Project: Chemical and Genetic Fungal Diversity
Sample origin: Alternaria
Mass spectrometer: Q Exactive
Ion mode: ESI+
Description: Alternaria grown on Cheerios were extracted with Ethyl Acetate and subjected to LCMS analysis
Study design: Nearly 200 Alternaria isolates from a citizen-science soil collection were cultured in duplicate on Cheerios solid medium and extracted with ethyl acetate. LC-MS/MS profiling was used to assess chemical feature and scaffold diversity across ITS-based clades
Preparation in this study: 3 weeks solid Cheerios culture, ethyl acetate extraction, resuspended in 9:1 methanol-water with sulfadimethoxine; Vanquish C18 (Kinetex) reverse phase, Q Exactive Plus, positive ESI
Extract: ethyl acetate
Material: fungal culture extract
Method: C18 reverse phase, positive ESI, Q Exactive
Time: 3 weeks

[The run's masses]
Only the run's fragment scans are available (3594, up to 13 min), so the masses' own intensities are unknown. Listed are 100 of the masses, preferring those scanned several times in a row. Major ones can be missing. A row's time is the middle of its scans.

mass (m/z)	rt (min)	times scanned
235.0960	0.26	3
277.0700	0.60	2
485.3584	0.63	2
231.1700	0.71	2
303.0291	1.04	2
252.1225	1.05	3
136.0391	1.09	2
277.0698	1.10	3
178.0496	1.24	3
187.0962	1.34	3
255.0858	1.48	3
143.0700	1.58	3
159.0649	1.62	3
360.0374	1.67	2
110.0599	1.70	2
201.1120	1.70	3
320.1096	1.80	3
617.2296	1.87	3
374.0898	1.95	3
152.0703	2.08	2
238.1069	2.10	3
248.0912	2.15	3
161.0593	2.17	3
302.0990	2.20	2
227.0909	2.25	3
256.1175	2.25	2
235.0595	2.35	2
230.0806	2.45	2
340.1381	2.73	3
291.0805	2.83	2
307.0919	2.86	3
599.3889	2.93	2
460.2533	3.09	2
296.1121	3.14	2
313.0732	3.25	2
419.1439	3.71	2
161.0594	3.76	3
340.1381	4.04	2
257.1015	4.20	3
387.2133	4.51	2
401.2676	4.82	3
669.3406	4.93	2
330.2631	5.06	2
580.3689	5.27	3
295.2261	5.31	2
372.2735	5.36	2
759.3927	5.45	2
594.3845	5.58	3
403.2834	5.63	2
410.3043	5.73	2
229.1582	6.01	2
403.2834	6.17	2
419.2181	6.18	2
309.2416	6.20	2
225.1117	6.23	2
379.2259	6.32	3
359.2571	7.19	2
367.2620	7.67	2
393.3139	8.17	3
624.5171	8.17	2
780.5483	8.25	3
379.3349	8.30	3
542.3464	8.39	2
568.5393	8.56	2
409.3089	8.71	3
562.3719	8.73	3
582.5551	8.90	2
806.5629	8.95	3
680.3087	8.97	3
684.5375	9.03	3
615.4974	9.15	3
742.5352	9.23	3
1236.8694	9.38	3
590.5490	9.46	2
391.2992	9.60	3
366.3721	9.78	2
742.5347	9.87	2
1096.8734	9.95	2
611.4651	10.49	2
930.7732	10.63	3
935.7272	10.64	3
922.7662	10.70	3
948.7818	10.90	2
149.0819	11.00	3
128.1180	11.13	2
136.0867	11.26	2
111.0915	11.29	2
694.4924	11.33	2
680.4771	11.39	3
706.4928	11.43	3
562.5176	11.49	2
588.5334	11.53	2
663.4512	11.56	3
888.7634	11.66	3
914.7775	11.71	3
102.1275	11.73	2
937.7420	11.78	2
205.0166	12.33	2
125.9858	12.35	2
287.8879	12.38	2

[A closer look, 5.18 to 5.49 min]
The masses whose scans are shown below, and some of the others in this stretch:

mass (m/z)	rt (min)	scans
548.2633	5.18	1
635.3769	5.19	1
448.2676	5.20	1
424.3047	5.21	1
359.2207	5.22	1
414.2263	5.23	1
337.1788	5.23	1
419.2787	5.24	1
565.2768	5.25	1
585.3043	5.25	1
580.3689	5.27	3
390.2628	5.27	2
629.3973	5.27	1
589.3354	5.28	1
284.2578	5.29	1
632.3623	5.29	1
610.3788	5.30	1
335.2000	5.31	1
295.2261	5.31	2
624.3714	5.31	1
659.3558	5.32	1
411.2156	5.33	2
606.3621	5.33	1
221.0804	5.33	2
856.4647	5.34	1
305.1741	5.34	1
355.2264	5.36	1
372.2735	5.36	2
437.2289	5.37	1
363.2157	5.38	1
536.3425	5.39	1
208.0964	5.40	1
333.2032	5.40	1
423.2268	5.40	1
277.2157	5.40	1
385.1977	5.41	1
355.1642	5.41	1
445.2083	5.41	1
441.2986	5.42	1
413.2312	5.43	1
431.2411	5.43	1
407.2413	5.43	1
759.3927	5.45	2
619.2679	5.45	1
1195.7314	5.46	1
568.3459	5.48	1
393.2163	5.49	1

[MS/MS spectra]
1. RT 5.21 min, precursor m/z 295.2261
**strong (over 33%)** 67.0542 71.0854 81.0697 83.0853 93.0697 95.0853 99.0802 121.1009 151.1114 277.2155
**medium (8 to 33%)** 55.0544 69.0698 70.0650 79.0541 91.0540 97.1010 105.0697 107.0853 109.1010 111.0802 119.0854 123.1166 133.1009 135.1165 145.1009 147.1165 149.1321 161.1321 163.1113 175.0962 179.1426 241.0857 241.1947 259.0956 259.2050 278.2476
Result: Neutral losses: H2O to 277.2155, 2 H2O to 259.2050, 3 H2O to 241.1947. Small ions: 163.1113 C11H15O+, 161.1321 C12H17+, 151.1114 C10H15O+, 149.1321 C11H17+, 147.1165 C11H15+, 135.1165 C10H15+, 133.1009 C10H13+, 123.1166 C9H15+, 121.1009 C9H13+, 119.0854 C9H11+, 111.0802 C7H11O+, 109.1010 C8H13+, 107.0853 C8H11+, 105.0697 C8H9+, 99.0802 C6H11O+, 97.1010 C7H13+, 95.0853 C7H11+, 93.0697 C7H9+, 91.0540 C7H7+, 83.0853 C6H11+, 81.0697 C6H9+, 79.0541 C6H7+, 71.0854 C5H11+, 70.0650 C4H8N+, 69.0698 C5H9+, 67.0542 C5H7+, 55.0544 C4H7+. No confident formula. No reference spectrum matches.

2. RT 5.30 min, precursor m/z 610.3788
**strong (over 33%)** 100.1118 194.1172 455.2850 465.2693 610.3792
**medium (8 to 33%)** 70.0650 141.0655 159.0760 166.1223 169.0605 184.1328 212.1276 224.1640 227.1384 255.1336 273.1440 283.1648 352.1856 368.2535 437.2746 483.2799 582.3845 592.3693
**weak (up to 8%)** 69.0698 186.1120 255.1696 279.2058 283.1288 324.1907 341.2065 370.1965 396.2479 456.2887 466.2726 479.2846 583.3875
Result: Likely formula C30H51N5O8 ([M+H]+, ion C30H52N5O8+). Class: Peptidomimetics.
Peak formulas, by exact mass: 69.0698 C5H9+ | 70.0650 C4H8N+ | 100.1118 C6H14N+ | 141.0655 C6H9N2O2+ | 159.0760 C6H11N2O3+ | 166.1223 C10H16NO+ | 169.0605 C7H9N2O3+ | 184.1328 C10H18NO2+ | 186.1120 C9H16NO3+ | 194.1172 C11H16NO2+ | 212.1276 C11H18NO3+ | 224.1640 C13H22NO2+ | 227.1384 C11H19N2O3+ | 255.1336 C12H19N2O4+ | 255.1696 C13H23N2O3+ | 273.1440 C12H21N2O5+ | 279.2058 C16H27N2O2+ | 283.1288 C13H19N2O5+ | 283.1648 C14H23N2O4+ | 324.1907 C16H26N3O4+ | 352.1856 C17H26N3O5+ | 368.2535 C19H34N3O4+ | 370.1965 C17H28N3O6+ | 396.2479 C20H34N3O5+ | 437.2746 C22H37N4O5+ | 455.2850 C22H39N4O6+ | 465.2693 C23H37N4O6+ | 479.2846 C24H39N4O6+ | 483.2799 C23H39N4O7+ | 582.3845 C29H52N5O7+ (loss of CO) | 592.3693 C30H50N5O7+ (loss of H2O) | 610.3792 C30H52N5O8+ precursor

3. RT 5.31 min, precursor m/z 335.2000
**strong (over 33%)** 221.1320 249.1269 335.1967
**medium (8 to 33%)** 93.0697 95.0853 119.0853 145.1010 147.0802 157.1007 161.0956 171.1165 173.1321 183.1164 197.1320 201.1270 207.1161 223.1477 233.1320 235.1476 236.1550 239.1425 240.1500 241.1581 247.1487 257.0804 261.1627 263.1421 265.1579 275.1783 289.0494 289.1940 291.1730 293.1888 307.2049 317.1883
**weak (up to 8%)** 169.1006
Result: Neutral losses: CO to 307.2049, C2H2O to 293.1888, CH2O2 to 289.1940, C2H4O2 to 275.1783. Small ions: 173.1321 C13H17+, 171.1165 C13H15+, 169.1006 C13H13+, 157.1007 C12H13+, 145.1010 C11H13+, 119.0853 C9H11+, 95.0853 C7H11+, 93.0697 C7H9+. No confident formula. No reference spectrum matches.

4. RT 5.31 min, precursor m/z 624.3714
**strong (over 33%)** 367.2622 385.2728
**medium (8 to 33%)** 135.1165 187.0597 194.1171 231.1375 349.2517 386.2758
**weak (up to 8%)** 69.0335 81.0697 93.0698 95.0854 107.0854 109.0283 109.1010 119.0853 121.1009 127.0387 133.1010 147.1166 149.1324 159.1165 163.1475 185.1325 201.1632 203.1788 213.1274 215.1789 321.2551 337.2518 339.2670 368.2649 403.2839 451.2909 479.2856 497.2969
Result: Small ions: 149.1324 C11H17+, 147.1166 C11H15+, 135.1165 C10H15+, 127.0387 C6H7O3+, 121.1009 C9H13+, 119.0853 C9H11+, 109.1010 C8H13+, 109.0283 C6H5O2+, 107.0854 C8H11+, 95.0854 C7H11+, 93.0698 C7H9+, 81.0697 C6H9+. No confident formula. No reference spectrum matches.

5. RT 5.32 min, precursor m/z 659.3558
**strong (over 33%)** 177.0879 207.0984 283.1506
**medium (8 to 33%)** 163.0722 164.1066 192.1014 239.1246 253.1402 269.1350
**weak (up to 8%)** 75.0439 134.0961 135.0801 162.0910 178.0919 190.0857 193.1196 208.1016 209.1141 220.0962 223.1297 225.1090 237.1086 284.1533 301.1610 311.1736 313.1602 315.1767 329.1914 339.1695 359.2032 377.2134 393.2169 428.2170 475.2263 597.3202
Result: Small ions: 164.1066 C10H14NO+, 134.0961 C9H12N+. No confident formula. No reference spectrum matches.

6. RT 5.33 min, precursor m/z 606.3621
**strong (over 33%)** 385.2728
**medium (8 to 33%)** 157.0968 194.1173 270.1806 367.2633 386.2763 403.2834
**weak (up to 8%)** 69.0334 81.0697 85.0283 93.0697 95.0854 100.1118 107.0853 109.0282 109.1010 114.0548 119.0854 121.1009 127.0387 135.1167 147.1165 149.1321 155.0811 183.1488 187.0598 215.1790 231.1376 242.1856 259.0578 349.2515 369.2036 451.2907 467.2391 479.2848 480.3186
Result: Ion formula probably C33H52NO9+.
Peak formulas, by exact mass: 69.0334 C4H5O+ | 81.0697 C6H9+ | 85.0283 C4H5O2+ | 93.0697 C7H9+ | 95.0854 C7H11+ | 107.0853 C8H11+ | 109.0282 C6H5O2+ | 109.1010 C8H13+ | 119.0854 C9H11+ | 121.1009 C9H13+ | 127.0387 C6H7O3+ | 135.1167 C10H15+ | 147.1165 C11H15+ | 149.1321 C11H17+ | 187.0598 C8H11O5+ | 194.1173 C11H16NO2+ | 215.1790 C16H23+ | 231.1376 C15H19O2+ | 349.2515 C25H33O+ | 367.2633 C25H35O2+ | 385.2728 C25H37O3+ | 403.2834 C25H39O4+ | 451.2907 C22H43O9+

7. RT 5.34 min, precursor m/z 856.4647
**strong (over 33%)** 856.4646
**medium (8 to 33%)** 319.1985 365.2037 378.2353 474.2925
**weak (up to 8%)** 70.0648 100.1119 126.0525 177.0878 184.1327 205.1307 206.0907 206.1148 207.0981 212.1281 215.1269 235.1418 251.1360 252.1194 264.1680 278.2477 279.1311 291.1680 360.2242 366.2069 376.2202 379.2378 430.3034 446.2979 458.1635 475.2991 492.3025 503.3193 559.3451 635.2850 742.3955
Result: Small ions: 100.1119 C6H14N+, 70.0648 C4H8N+. No confident formula. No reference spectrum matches.

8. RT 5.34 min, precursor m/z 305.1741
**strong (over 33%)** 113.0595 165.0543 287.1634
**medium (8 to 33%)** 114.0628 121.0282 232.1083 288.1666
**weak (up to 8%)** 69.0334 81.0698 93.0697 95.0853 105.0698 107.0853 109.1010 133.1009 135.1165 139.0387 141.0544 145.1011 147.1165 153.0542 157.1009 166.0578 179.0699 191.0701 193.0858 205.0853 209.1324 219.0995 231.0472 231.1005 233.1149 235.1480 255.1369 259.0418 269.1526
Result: Ion formula C18H25O4+; adduct and structure open.
Peak formulas, by exact mass: 69.0334 C4H5O+ | 81.0698 C6H9+ | 93.0697 C7H9+ | 113.0595 C6H9O2+ | 121.0282 C7H5O2+ | 133.1009 C10H13+ | 135.1165 C10H15+ | 139.0387 C7H7O3+ | 147.1165 C11H15+ | 165.0543 C9H9O3+ | 179.0699 C10H11O3+ | 205.0853 C12H13O3+ | 231.1005 C14H15O3+ (loss of C4H10O) | 287.1634 C18H23O3+ (loss of H2O)

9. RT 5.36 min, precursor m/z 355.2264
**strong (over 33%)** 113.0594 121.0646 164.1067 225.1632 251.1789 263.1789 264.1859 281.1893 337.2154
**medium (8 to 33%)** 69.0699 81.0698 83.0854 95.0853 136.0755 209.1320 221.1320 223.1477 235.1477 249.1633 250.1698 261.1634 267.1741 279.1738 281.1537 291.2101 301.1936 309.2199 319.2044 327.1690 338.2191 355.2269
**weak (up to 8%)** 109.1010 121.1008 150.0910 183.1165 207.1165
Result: Ion formula C23H31O3+; adduct and structure open.
Peak formulas, by exact mass: 69.0699 C5H9+ | 81.0698 C6H9+ | 83.0854 C6H11+ | 95.0853 C7H11+ | 109.1010 C8H13+ | 113.0594 C6H9O2+ | 121.0646 C8H9O+ | 121.1008 C9H13+ | 183.1165 C14H15+ | 207.1165 C16H15+ | 209.1320 C16H17+ | 221.1320 C17H17+ | 223.1477 C17H19+ | 225.1632 C17H21+ | 235.1477 C18H19+ | 249.1633 C19H21+ | 251.1789 C19H23+ | 261.1634 C20H21+ | 263.1789 C20H23+ (loss of C3H8O3) | 264.1859 C20H24+• | 267.1741 C19H23O+ (loss of C4H8O2) | 279.1738 C20H23O+ (loss of C3H8O2) | 281.1537 C19H21O2+ (loss of C4H10O) | 281.1893 C20H25O+ (loss of C3H6O2) | 291.2101 C22H27+ (loss of CH2O2 + H2O) | 301.1936 C23H25+ (loss of 3 H2O) | 309.2199 C22H29O+ (loss of CH2O2) | 319.2044 C23H27O+ (loss of 2 H2O) | 337.2154 C23H29O2+ (loss of H2O) | 355.2269 C23H31O3+ precursor

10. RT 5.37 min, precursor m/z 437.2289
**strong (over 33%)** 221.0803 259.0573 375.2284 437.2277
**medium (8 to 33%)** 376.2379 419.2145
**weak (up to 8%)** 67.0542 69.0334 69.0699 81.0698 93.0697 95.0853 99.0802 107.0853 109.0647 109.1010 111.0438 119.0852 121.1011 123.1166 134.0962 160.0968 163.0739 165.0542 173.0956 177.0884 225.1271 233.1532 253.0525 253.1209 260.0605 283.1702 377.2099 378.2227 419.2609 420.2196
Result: Ion formula probably C25H34NaO5+.
Peak formulas, by exact mass: 69.0334 C4H5O+ | 69.0699 C5H9+ | 81.0698 C6H9+ | 93.0697 C7H9+ | 95.0853 C7H11+ | 99.0802 C6H11O+ | 107.0853 C8H11+ | 109.1010 C8H13+ | 111.0438 C6H7O2+ | 121.1011 C9H13+ | 123.1166 C9H15+ | 165.0542 C9H9O3+ | 173.0956 C12H13O+ | 177.0884 C9H14NaO2+ | 221.0803 C12H13O4+ | 233.1532 C15H21O2+ | 259.0573 C12H12NaO5+ | 375.2284 C24H32NaO2+ (loss of CH2O3) | 437.2277 C25H34NaO5+ precursor

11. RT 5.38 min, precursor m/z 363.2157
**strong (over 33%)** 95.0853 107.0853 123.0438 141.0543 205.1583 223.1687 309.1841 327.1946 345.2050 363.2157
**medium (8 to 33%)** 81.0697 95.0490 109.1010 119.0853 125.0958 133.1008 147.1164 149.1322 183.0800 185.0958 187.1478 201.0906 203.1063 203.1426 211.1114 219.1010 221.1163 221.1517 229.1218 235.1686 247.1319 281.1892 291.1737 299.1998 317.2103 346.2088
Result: Likely formula C21H30O5 ([M+H]+, ion C21H31O5+). Class: Prenol lipids.
Peak formulas, by exact mass: 81.0697 C6H9+ | 95.0490 C6H7O+ | 95.0853 C7H11+ | 107.0853 C8H11+ | 109.1010 C8H13+ | 119.0853 C9H11+ | 123.0438 C7H7O2+ | 125.0958 C8H13O+ | 133.1008 C10H13+ | 141.0543 C7H9O3+ | 147.1164 C11H15+ | 149.1322 C11H17+ | 183.0800 C13H11O+ | 185.0958 C13H13O+ | 187.1478 C14H19+ | 201.0906 C13H13O2+ | 203.1063 C13H15O2+ | 203.1426 C14H19O+ | 205.1583 C14H21O+ | 219.1010 C13H15O3+ | 221.1163 C13H17O3+ | 223.1687 C14H23O2+ | 229.1218 C15H17O2+ | 235.1686 C15H23O2+ | 247.1319 C15H19O3+ | 281.1892 C20H25O+ | 291.1737 C21H23O+ | 299.1998 C20H27O2+ (loss of CH2O2 + H2O) | 309.1841 C21H25O2+ (loss of 3 H2O) | 317.2103 C20H29O3+ (loss of CH2O2) | 327.1946 C21H27O3+ (loss of 2 H2O) | 345.2050 C21H29O4+ (loss of H2O) | 363.2157 C21H31O5+ precursor
Candidates for C21H30O5 [M+H]+, with the chance of each: Tricycloalternarene K, CC(CCCC(C)C1=CCC2(C)OC3=C(CC12)C(=O)CCC3O)C(=O)O 0.08 | CC(CCCC(C)C1=CCC2(C)OC3=C(CC12)C(=O)C(O)CC3)C(=O)O 0.04 | CC(C=O)=CCCC(C)C1=CCC(C)(O)C1CC1=C(O)CCC(O)C1=O 0.03 | something else 0.85

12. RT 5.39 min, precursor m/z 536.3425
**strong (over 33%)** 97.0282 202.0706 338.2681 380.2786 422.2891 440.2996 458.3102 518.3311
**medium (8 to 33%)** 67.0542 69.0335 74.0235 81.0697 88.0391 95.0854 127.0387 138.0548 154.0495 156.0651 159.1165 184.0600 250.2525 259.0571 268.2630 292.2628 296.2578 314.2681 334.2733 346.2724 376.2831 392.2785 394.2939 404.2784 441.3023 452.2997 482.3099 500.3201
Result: Neutral losses: H2O to 518.3311, 3 H2O to 482.3099. Formula candidates: C26H50NO10+, score 0.71. If right, neutral C26H49NO10, [M+H]+. Under C26H50NO10+: peaks explained: 518.3311 C26H48NO9+, 500.3201 C26H46NO8+, 482.3099 C26H44NO7+, 458.3102 C24H44NO7+, 452.2997 C25H42NO6+, 440.2996 C24H42NO6+, 422.2891 C24H40NO5+, 404.2784 C24H38NO4+, 394.2939 C23H40NO4+, 392.2785 C23H38NO4+, 376.2831 C23H38NO3+, 338.2681 C20H36NO3+, 314.2681 C18H36NO3+, 296.2578 C18H34NO2+, 292.2628 C19H34NO+, 268.2630 C17H34NO+, 250.2525 C17H32N+, 202.0706 C8H12NO5+, 184.0600 C8H10NO4+, 159.1165 C12H15+, 156.0651 C7H10NO3+, 154.0495 C7H8NO3+, 138.0548 C7H8NO2+, 127.0387 C6H7O3+, 97.0282 C5H5O2+, 95.0854 C7H11+, 88.0391 C3H6NO2+, 81.0697 C6H9+, 74.0235 C2H4NO2+, 69.0335 C4H5O+, 67.0542 C5H7+. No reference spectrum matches.

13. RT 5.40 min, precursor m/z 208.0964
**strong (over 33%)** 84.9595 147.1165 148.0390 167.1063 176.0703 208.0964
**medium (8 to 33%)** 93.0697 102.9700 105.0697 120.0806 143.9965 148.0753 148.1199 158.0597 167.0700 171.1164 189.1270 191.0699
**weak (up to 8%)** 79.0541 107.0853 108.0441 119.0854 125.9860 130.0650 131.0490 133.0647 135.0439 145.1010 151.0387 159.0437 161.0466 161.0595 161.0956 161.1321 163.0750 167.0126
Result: Ion formula probably C11H14NO3+.
Peak formulas, by exact mass: 79.0541 C6H7+ | 93.0697 C7H9+ | 105.0697 C8H9+ | 107.0853 C8H11+ | 108.0441 C6H6NO+ | 119.0854 C9H11+ (loss of C2H3NO3) | 120.0806 C8H10N+ (loss of C3H4O3) | 130.0650 C9H8N+ (loss of C2H6O3) | 131.0490 C9H7O+ (loss of C2H7NO2) | 133.0647 C9H9O+ (loss of C2H5NO2) | 135.0439 C8H7O2+ (loss of C3H7NO) | 148.0390 C8H6NO2+ (loss of C3H8O) | 148.0753 C9H10NO+ (loss of C2H4O2) | 151.0387 C8H7O3+ (loss of C3H7N) | 158.0597 C10H8NO+ | 159.0437 C10H7O2+ | 161.0466 C9H7NO2+• | 161.0595 C10H9O2+ (loss of CH5NO) | 163.0750 C10H11O2+ (loss of CH3NO) | 167.0700 C9H11O3+ (loss of C2H3N) | 176.0703 C10H10NO2+ (loss of CH4O) | 191.0699 C11H11O3+ (loss of NH3) | 208.0964 C11H14NO3+ precursor

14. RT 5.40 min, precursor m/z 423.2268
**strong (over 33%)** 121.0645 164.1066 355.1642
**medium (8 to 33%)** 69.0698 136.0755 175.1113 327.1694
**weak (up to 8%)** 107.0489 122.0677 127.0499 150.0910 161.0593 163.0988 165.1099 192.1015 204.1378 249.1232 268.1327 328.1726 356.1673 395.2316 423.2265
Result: Likely Alternarizine B, COc1ccc(CC2C(=O)NC(Cc3ccc(OCC=C(C)C)cc3)C(=O)N2C)cc1 or a close isomer (C25H30N2O4, [M+H]+). Class: Carboxylic acids and derivatives.
Peak formulas, by exact mass: 69.0698 C5H9+ | 121.0645 C8H9O+ | 136.0755 C8H10NO+ | 150.0910 C9H12NO+ | 161.0593 C10H9O2+ | 164.1066 C10H14NO+ | 175.1113 C12H15O+ | 327.1694 C19H23N2O3+ (loss of C6H8O) | 355.1642 C20H23N2O4+ (loss of C5H8) | 423.2265 C25H31N2O4+ precursor

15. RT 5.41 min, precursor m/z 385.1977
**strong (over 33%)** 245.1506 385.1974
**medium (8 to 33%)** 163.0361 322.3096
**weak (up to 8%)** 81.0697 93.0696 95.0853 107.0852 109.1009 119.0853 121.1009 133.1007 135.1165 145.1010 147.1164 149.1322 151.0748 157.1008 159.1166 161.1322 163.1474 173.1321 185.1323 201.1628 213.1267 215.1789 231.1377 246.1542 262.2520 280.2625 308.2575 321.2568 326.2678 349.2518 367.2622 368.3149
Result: Appears at about the same time as scan 11, and together they fit one molecule, C21H30O5, as [M+H]+ there and [M+Na]+ here. That would make the ion C21H30NaO5+.
Peak formulas, by exact mass: 81.0697 C6H9+ | 93.0696 C7H9+ | 95.0853 C7H11+ | 107.0852 C8H11+ | 109.1009 C8H13+ | 119.0853 C9H11+ | 121.1009 C9H13+ | 135.1165 C10H15+ | 147.1164 C11H15+ | 163.0361 C7H8NaO3+ | 215.1789 C16H23+ | 231.1377 C15H19O2+ | 245.1506 C14H22NaO2+ | 385.1974 C21H30NaO5+ precursor

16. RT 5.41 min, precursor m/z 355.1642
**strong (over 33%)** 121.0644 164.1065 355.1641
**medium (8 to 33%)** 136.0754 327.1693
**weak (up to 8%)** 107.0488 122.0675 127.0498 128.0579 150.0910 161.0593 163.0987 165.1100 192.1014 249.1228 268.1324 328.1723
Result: Ion formula C20H23N2O4+; adduct and structure open. Class: Carboxylic acids and derivatives.
Peak formulas, by exact mass: 107.0488 C7H7O+ | 121.0644 C8H9O+ | 127.0498 C5H7N2O2+ | 136.0754 C8H10NO+ | 150.0910 C9H12NO+ | 161.0593 C10H9O2+ | 164.1065 C10H14NO+ | 327.1693 C19H23N2O3+ (loss of CO) | 355.1641 C20H23N2O4+ precursor

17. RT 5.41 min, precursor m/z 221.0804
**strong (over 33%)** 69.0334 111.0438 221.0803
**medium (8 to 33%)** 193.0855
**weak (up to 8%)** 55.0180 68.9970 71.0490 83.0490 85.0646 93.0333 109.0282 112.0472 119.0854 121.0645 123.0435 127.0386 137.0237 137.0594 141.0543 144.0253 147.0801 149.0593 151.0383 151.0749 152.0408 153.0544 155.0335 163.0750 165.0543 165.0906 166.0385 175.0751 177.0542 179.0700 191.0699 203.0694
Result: Ion formula C12H13O4+; adduct and structure open.
Peak formulas, by exact mass: 69.0334 C4H5O+ | 83.0490 C5H7O+ | 109.0282 C6H5O2+ | 111.0438 C6H7O2+ | 137.0237 C7H5O3+ (loss of C5H8O) | 165.0543 C9H9O3+ (loss of C3H4O) | 177.0542 C10H9O3+ (loss of C2H4O) | 191.0699 C11H11O3+ (loss of CH2O) | 193.0855 C11H13O3+ (loss of CO) | 221.0803 C12H13O4+ precursor

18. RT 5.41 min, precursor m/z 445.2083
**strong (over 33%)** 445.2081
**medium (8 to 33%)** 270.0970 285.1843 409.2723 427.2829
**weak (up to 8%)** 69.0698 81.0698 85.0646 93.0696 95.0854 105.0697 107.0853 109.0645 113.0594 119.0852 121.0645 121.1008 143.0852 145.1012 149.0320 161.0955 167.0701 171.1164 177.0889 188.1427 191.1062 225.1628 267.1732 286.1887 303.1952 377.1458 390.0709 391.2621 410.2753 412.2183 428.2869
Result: Elutes with scan 14, and together they fit one molecule, C25H30N2O4, as [M+H]+ there and [M+Na]+ here. [M+Na]+ of C25H30N2O4; a weak lead is Alternarizine B, COc1ccc(CC2C(=O)NC(Cc3ccc(OCC=C(C)C)cc3)C(=O)N2C)cc1 or something close to it. Class: Carboxylic acids and derivatives. Another ion of the same compound would help confirm this.
Peak formulas, by exact mass: 69.0698 C5H9+ | 81.0698 C6H9+ | 85.0646 C5H9O+ | 93.0696 C7H9+ | 95.0854 C7H11+ | 105.0697 C8H9+ | 107.0853 C8H11+ | 109.0645 C7H9O+ | 113.0594 C6H9O2+ | 119.0852 C9H11+ | 121.0645 C8H9O+ | 121.1008 C9H13+ | 143.0852 C11H11+ | 145.1012 C11H13+ | 149.0320 C5H6N2NaO2+ | 161.0955 C11H13O+ | 167.0701 C9H11O3+ | 171.1164 C13H15+ | 177.0889 C9H14NaO2+ | 188.1427 C13H18N+ | 191.1062 C12H15O2+ | 225.1628 C17H21+ | 267.1732 C19H23O+ | 270.0970 C13H15N2NaO3+• | 285.1843 C19H25O2+ | 303.1952 C19H27O3+ | 377.1458 C20H22N2NaO4+ (loss of C5H8) | 445.2081 C25H30N2NaO4+ precursor

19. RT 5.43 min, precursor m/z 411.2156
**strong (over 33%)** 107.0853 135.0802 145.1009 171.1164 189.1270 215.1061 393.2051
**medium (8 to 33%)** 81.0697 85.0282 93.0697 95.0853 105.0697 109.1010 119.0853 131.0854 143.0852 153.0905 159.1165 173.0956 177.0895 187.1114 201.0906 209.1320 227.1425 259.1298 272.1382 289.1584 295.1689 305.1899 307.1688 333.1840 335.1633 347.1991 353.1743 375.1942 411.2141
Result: Ion formula C25H31O5+; adduct and structure open.
Peak formulas, by exact mass: 81.0697 C6H9+ | 85.0282 C4H5O2+ | 93.0697 C7H9+ | 95.0853 C7H11+ | 105.0697 C8H9+ | 107.0853 C8H11+ | 109.1010 C8H13+ | 119.0853 C9H11+ | 131.0854 C10H11+ | 135.0802 C9H11O+ | 143.0852 C11H11+ | 145.1009 C11H13+ | 153.0905 C9H13O2+ | 159.1165 C12H15+ | 171.1164 C13H15+ | 173.0956 C12H13O+ | 187.1114 C13H15O+ | 189.1270 C13H17O+ | 201.0906 C13H13O2+ | 209.1320 C16H17+ | 215.1061 C14H15O2+ | 227.1425 C16H19O+ | 289.1584 C21H21O+ | 295.1689 C20H23O2+ | 305.1899 C22H25O+ | 307.1688 C21H23O2+ | 333.1840 C23H25O2+ (loss of C2H6O3) | 335.1633 C22H23O3+ (loss of C3H8O2) | 347.1991 C24H27O2+ (loss of CH2O2 + H2O) | 353.1743 C22H25O4+ (loss of C3H6O) | 375.1942 C25H27O3+ (loss of 2 H2O) | 393.2051 C25H29O4+ (loss of H2O) | 411.2141 C25H31O5+ precursor

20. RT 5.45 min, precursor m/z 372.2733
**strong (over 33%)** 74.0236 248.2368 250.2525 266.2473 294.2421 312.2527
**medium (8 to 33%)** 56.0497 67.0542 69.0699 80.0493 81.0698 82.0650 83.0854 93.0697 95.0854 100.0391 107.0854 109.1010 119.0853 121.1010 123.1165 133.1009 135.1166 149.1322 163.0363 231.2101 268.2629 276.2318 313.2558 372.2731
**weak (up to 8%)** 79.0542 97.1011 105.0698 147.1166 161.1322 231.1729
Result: Ion formula C20H38NO5+; adduct and structure open. Class: Carboxylic acids and derivatives.
Peak formulas, by exact mass: 56.0497 C3H6N+ | 67.0542 C5H7+ | 69.0699 C5H9+ | 74.0236 C2H4NO2+ | 79.0542 C6H7+ | 80.0493 C5H6N+ | 81.0698 C6H9+ | 82.0650 C5H8N+ | 83.0854 C6H11+ | 93.0697 C7H9+ | 95.0854 C7H11+ | 97.1011 C7H13+ | 100.0391 C4H6NO2+ | 105.0698 C8H9+ | 107.0854 C8H11+ | 109.1010 C8H13+ | 119.0853 C9H11+ | 121.1010 C9H13+ | 123.1165 C9H15+ | 133.1009 C10H13+ | 135.1166 C10H15+ | 147.1166 C11H15+ | 149.1322 C11H17+ | 161.1322 C12H17+ | 231.2101 C17H27+ | 248.2368 C17H30N+ | 250.2525 C17H32N+ | 266.2473 C17H32NO+ | 268.2629 C17H34NO+ | 276.2318 C18H30NO+ | 294.2421 C18H32NO2+ (loss of C2H6O3) | 312.2527 C18H34NO3+ (loss of C2H4O2) | 372.2731 C20H38NO5+ precursor

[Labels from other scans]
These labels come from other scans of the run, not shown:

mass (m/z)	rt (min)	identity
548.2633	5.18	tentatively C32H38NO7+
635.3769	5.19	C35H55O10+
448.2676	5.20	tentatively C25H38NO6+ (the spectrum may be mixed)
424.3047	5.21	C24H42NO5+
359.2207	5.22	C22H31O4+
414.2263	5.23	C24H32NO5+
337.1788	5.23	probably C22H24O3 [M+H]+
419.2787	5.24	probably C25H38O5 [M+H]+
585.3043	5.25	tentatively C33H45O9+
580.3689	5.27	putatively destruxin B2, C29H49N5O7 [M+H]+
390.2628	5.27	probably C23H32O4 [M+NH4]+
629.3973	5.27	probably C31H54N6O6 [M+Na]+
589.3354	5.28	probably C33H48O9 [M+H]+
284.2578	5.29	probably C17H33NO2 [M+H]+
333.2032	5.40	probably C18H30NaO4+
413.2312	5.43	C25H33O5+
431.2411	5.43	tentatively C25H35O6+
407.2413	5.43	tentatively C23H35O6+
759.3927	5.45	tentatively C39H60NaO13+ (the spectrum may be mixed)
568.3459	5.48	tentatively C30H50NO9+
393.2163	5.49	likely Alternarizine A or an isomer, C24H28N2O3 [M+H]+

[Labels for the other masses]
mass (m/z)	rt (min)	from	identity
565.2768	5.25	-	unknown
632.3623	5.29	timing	probably [M+Na]+ of the molecule that gives 610.3788 (C30H51N5O8)
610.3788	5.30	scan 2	probably C30H51N5O8 [M+H]+
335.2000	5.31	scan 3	unknown
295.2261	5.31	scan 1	unknown
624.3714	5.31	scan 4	unknown
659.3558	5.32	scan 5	unknown
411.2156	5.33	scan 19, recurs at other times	C25H31O5+ (perhaps background, or a peak's tail)
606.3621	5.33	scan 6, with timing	probably [M+NH4]+ of the molecule that gives 589.3354 (C33H48O9)
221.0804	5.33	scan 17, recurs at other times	C12H13O4+ (perhaps background, or a peak's tail)
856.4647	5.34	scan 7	unknown
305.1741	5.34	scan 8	C18H25O4+
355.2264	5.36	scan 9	C23H31O3+
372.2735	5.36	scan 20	C20H38NO5+
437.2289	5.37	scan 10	tentatively C25H34NaO5+
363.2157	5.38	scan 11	probably C21H30O5 [M+H]+
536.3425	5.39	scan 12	unknown
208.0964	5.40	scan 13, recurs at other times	tentatively C11H14NO3+ (perhaps background, or a peak's tail)
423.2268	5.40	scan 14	likely Alternarizine B or an isomer, C25H30N2O4 [M+H]+
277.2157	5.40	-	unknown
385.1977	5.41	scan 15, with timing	probably [M+Na]+ of the molecule that gives 363.2157 (C21H30O5)
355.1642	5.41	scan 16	C20H23N2O4+
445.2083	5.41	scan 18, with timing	probably [M+Na]+ of the molecule that gives 423.2268 (likely Alternarizine B or an isomer)
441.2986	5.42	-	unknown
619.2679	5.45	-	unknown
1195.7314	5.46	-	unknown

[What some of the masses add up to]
- At 5.28 min, 2 masses probably come from one molecule, C33H48O9: 589.3354 [M+H]+ and 606.3621 [M+NH4]+.
- At 5.30 min, 2 masses probably come from one molecule, C30H51N5O8: 610.3788 [M+H]+ and 632.3623 [M+Na]+.
- At 5.38 min, 2 masses probably come from one molecule, C21H30O5: 363.2157 [M+H]+ and 385.1977 [M+Na]+.
- At 5.40 min, 2 masses probably come from one molecule, likely Alternarizine B or an isomer (C25H30N2O4): 423.2268 [M+H]+ and 445.2083 [M+Na]+.